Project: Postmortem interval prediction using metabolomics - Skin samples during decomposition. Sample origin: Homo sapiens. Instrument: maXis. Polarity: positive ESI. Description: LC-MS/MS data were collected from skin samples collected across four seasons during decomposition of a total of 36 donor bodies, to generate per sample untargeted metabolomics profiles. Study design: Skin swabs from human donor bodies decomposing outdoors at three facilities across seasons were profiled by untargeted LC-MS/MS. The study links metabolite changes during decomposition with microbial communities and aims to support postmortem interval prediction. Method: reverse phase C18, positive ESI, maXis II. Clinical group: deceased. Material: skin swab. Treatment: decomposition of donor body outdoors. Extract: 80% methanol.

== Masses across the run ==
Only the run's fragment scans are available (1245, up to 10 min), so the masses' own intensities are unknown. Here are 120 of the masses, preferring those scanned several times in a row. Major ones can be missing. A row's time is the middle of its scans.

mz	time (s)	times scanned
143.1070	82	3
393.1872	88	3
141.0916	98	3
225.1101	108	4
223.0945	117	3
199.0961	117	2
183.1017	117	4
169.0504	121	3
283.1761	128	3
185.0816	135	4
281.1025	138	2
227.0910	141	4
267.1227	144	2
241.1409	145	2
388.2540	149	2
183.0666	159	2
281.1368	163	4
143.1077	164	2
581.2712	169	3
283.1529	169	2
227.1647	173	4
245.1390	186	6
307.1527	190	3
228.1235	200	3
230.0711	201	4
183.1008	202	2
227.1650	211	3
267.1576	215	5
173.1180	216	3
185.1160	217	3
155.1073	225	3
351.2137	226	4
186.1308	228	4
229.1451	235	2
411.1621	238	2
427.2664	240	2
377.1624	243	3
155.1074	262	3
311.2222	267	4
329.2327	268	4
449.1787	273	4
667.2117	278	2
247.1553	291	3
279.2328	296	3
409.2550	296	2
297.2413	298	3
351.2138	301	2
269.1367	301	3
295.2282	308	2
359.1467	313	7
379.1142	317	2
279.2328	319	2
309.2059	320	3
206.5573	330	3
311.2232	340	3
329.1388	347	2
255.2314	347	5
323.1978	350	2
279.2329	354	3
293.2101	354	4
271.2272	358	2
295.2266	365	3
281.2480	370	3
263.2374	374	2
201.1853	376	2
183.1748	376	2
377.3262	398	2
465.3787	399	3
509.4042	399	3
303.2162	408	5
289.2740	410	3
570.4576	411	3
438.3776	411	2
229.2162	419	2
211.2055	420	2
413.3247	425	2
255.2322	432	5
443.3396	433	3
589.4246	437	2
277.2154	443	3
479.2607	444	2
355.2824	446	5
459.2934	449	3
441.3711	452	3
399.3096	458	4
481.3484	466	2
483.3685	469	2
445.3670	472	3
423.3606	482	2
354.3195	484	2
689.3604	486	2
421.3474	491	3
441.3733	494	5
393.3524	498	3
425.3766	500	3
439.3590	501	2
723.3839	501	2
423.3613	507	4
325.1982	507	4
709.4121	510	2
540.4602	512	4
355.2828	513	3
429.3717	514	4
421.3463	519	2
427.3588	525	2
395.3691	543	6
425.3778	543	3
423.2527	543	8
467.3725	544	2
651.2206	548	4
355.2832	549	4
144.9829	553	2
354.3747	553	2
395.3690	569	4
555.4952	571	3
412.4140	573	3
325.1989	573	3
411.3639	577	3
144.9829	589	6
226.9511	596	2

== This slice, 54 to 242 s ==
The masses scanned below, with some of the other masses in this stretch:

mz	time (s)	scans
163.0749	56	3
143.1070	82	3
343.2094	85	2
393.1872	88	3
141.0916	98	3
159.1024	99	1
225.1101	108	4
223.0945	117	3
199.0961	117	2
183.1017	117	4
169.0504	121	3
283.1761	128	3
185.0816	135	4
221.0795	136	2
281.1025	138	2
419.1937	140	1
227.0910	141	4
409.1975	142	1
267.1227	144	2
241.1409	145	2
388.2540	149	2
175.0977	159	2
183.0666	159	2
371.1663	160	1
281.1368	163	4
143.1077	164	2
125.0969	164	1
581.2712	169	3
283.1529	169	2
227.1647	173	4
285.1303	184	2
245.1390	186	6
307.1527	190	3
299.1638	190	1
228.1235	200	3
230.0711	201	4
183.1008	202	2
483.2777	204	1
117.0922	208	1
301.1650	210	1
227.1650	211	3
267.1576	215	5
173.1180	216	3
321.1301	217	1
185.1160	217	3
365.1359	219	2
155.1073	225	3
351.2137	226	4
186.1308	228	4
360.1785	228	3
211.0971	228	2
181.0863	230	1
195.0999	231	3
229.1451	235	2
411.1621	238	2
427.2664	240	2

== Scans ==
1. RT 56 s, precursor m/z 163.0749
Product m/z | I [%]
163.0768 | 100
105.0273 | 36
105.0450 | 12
The ion is C10H11O2+. A better scan would help confirm this.

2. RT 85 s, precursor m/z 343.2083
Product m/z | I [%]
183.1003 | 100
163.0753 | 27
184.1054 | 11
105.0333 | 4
The ion is C16H32NaO6+.
Peaks:
163.0753 = C10H11O2+

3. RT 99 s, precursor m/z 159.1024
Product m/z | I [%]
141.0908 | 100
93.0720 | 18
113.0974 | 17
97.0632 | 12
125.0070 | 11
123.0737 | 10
Likely formula C8H14O3 ([M+H]+, ion C8H15O3+).
Peaks:
141.0908 = C8H13O2+
113.0974 = C7H13O+
97.0632 = C6H9O+

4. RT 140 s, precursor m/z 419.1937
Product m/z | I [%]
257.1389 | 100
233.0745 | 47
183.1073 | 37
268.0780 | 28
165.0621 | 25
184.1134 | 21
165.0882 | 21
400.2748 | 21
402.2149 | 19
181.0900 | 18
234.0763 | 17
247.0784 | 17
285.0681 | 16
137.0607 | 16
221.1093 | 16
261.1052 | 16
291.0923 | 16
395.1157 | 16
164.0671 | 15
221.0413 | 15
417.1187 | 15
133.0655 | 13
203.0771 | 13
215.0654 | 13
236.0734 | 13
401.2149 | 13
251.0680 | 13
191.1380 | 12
Mass differences fit C6H10O5 to 257.1389.

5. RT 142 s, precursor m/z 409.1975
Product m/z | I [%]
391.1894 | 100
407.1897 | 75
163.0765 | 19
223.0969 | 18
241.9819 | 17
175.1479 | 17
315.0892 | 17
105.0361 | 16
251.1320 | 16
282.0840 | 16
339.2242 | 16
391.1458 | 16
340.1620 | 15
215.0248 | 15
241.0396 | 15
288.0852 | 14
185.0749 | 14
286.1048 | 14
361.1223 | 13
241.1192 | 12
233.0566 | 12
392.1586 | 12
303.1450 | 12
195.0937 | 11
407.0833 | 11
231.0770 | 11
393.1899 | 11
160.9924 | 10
Mass differences fit H2O to 391.1894.

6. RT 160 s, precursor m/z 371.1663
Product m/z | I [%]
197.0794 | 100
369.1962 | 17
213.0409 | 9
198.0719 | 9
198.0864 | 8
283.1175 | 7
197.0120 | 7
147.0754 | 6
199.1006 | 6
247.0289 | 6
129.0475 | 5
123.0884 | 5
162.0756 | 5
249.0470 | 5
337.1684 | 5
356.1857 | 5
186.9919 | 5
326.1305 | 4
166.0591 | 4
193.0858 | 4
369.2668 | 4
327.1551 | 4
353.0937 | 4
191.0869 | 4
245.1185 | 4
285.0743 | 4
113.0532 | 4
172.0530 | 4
The ion is C16H28NaO8+. This ion alone may not settle the call.
Peaks:
245.1185 = C15H17O3+
191.0869 = C15H11+

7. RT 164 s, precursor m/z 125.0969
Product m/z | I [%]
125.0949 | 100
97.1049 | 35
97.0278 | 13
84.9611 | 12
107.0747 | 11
The ion is C8H13O+. A better scan would help confirm this.

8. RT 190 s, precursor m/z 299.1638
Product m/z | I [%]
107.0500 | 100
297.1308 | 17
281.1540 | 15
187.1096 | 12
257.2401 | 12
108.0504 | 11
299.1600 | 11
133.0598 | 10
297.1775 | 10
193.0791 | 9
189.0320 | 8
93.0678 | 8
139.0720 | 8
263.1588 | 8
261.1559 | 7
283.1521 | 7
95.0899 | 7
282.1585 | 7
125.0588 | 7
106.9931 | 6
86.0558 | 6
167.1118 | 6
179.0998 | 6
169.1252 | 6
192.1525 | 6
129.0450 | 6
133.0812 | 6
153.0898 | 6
The ion is C19H23O3+.
Peaks:
281.1540 = C19H21O2+
153.0898 = C9H13O2+
125.0588 = C7H9O2+
107.0500 = C7H7O+

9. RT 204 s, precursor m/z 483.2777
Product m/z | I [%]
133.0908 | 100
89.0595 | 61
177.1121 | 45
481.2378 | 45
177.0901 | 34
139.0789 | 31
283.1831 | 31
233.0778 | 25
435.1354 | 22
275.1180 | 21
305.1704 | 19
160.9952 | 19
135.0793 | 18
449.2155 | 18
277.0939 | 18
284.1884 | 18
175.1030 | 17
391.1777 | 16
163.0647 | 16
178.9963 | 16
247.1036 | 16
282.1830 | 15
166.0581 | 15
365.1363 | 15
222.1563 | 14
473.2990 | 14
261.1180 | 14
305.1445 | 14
Low-mass fragments fit 89.0595 C4H9O2+.

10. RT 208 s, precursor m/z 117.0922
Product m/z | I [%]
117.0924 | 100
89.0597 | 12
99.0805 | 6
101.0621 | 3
Likely formula C6H12O2 ([M+H]+, ion C6H13O2+).
Peaks:
117.0924 = C6H13O2+ precursor
99.0805 = C6H11O+
89.0597 = C4H9O2+
Chance of each structure for C6H12O2 [M+H]+:
2-ethylbutyric acid, CCC(CC)C(=O)O (0.23)
4-Methylvaleric acid, CC(C)CCC(=O)O (0.10)
2-Methylvaleric Acid, CCCC(C)C(=O)O (0.09)
CCC(C)CC(=O)O (0.09)
hexanoate, CCCCCC(=O)O (0.08)
not listed (0.41)

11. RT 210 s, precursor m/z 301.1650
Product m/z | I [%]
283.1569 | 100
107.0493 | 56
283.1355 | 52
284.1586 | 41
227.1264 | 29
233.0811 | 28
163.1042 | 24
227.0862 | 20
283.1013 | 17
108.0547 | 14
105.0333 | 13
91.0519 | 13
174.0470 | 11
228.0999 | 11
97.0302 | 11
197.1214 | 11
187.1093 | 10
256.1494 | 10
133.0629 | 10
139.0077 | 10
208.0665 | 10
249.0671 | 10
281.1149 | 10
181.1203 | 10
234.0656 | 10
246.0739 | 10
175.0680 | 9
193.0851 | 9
Mass differences fit H2O to 283.1569. Low-mass fragments fit 97.0302 C5H5O2+.

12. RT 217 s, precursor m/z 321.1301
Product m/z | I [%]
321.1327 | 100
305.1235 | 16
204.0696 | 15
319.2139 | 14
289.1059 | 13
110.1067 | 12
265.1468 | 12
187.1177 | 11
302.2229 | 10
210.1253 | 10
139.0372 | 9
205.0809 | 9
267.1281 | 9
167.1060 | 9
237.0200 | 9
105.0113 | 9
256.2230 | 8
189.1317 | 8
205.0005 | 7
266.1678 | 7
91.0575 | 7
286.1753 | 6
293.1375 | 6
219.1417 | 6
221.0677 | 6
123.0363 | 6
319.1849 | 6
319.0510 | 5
Mass differences fit CO to 293.1375, CH4O to 289.1059.

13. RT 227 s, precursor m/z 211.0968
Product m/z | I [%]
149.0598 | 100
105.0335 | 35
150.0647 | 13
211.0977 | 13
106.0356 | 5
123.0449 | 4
Likely 2-(2-Hydroxyethoxy)ethyl benzoate, O=C(OCCOCCO)c1ccccc1 (C11H14O4, [M+H]+). Class: Benzene and substituted derivatives.
Peaks:
211.0977 = C11H15O4+ precursor
149.0598 = C9H9O2+
105.0335 = C7H5O+ benzoyl
Chance of each structure for C11H14O4 [M+H]+:
2-(2-Hydroxyethoxy)ethyl benzoate, O=C(OCCOCCO)c1ccccc1 (0.75)
not listed (0.25)

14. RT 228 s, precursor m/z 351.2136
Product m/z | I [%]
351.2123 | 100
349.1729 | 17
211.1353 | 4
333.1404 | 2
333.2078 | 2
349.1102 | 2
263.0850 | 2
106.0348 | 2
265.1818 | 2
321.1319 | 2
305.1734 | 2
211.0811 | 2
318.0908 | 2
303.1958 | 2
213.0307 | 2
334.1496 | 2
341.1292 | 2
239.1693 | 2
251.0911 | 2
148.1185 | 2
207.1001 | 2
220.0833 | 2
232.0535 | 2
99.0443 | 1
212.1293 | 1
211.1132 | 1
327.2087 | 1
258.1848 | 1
Ion formula probably C18H32NaO5+. A better scan would help confirm this.

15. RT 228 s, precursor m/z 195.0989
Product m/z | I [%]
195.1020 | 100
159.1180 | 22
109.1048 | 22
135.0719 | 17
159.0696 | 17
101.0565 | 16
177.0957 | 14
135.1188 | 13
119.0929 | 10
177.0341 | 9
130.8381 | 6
Ion formula probably C11H15O3+. A better scan would help confirm this.

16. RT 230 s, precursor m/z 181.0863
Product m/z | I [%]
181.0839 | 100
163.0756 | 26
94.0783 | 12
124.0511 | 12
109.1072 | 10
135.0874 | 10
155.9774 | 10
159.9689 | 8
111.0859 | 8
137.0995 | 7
Ion formula probably C10H13O3+.

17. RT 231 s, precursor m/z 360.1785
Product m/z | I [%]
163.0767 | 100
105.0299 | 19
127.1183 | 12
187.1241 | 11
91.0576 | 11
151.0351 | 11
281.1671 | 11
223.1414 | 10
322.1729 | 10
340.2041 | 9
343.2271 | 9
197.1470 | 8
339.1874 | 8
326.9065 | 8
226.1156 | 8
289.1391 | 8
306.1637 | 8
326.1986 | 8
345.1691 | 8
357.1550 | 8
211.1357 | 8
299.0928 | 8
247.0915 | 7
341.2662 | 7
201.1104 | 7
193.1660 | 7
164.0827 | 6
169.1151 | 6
[M+NH4]+ of C20H22O5; a weak lead is Di(propylene glycol) dibenzoate, CC(COCC(C)OC(=O)c1ccccc1)OC(=O)c1ccccc1 or something close to it. A better scan would help confirm this.
Peaks:
201.1104 = C10H17O4+
163.0767 = C10H11O2+
Chance of each structure for C20H22O5 [M+NH4]+:
Di(propylene glycol) dibenzoate, CC(COCC(C)OC(=O)c1ccccc1)OC(=O)c1ccccc1 (0.26)
2-(2-benzoyloxypropoxy)propyl benzoate, CC(COC(=O)c1ccccc1)OCC(C)OC(=O)c1ccccc1 (0.09)
2-(1-benzoyloxypropan-2-yloxy)propyl benzoate, CC(COC(=O)c1ccccc1)OC(C)COC(=O)c1ccccc1 (0.08)
3-(3-benzoyloxypropoxy)propyl benzoate, O=C(OCCCOCCCOC(=O)c1ccccc1)c1ccccc1 (0.06)
not listed (0.51)

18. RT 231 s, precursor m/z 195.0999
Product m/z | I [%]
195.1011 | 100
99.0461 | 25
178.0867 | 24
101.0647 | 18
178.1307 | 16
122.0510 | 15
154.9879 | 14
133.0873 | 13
Ion formula probably C11H15O3+. A better scan would help confirm this.

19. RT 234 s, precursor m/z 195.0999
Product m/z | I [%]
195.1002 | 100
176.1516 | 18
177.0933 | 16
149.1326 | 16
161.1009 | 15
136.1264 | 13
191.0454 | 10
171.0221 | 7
Ion formula probably C11H15O3+. A better scan would help confirm this.

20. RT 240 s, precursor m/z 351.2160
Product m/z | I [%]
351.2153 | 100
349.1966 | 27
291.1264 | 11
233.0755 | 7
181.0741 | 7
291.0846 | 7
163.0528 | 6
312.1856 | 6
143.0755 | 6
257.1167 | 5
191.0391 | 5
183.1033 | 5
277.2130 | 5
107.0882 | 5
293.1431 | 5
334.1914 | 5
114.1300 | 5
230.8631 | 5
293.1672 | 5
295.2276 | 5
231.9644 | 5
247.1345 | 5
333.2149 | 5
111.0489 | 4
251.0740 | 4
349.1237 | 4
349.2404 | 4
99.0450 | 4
Ion formula probably C20H31O5+. A better scan would help confirm this.

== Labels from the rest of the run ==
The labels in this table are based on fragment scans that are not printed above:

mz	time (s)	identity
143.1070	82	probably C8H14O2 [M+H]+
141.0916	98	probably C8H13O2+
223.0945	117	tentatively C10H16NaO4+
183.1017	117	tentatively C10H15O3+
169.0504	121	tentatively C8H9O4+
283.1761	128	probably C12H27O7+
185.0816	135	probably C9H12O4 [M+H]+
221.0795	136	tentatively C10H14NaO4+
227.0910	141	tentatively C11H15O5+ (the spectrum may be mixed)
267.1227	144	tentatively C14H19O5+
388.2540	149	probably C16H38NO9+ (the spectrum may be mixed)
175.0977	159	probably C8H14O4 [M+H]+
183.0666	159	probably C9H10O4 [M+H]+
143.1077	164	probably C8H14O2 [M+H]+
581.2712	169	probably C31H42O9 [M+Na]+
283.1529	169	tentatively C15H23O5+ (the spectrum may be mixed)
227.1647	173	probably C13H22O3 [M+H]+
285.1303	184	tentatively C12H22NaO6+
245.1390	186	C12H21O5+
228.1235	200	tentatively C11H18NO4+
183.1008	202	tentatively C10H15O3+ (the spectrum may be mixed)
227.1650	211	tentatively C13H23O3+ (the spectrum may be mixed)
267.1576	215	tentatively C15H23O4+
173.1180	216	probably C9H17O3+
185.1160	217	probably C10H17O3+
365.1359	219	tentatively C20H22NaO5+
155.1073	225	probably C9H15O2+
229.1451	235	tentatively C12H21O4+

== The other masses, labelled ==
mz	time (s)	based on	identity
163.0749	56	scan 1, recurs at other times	probably C10H11O2+ (perhaps background, or a peak's tail)
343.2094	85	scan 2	C16H32NaO6+
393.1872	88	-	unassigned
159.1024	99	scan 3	probably C8H14O3 [M+H]+
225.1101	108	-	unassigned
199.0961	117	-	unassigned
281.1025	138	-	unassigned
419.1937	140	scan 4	unassigned
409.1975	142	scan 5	unassigned
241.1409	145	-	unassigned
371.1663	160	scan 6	probably C16H28NaO8+
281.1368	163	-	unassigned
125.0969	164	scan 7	probably C8H13O+
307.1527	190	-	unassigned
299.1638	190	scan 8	C19H23O3+
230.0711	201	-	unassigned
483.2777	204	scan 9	unassigned
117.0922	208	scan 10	probably C6H12O2 [M+H]+
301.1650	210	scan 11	unassigned
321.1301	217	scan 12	unassigned
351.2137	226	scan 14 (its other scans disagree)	tentatively C18H32NaO5+
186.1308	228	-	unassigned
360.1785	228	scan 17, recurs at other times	tentatively Di(propylene glycol) dibenzoate or an isomer, C20H22O5 [M+NH4]+, usually a lab contaminant (perhaps background, or a peak's tail)
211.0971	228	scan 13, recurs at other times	likely 2-(2-Hydroxyethoxy)ethyl benzoate, C11H14O4 [M+H]+, usually a lab contaminant (perhaps background, or a peak's tail)
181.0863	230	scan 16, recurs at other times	tentatively C10H13O3+ (perhaps background, or a peak's tail)
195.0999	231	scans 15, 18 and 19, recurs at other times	tentatively C11H15O3+ (perhaps background, or a peak's tail)
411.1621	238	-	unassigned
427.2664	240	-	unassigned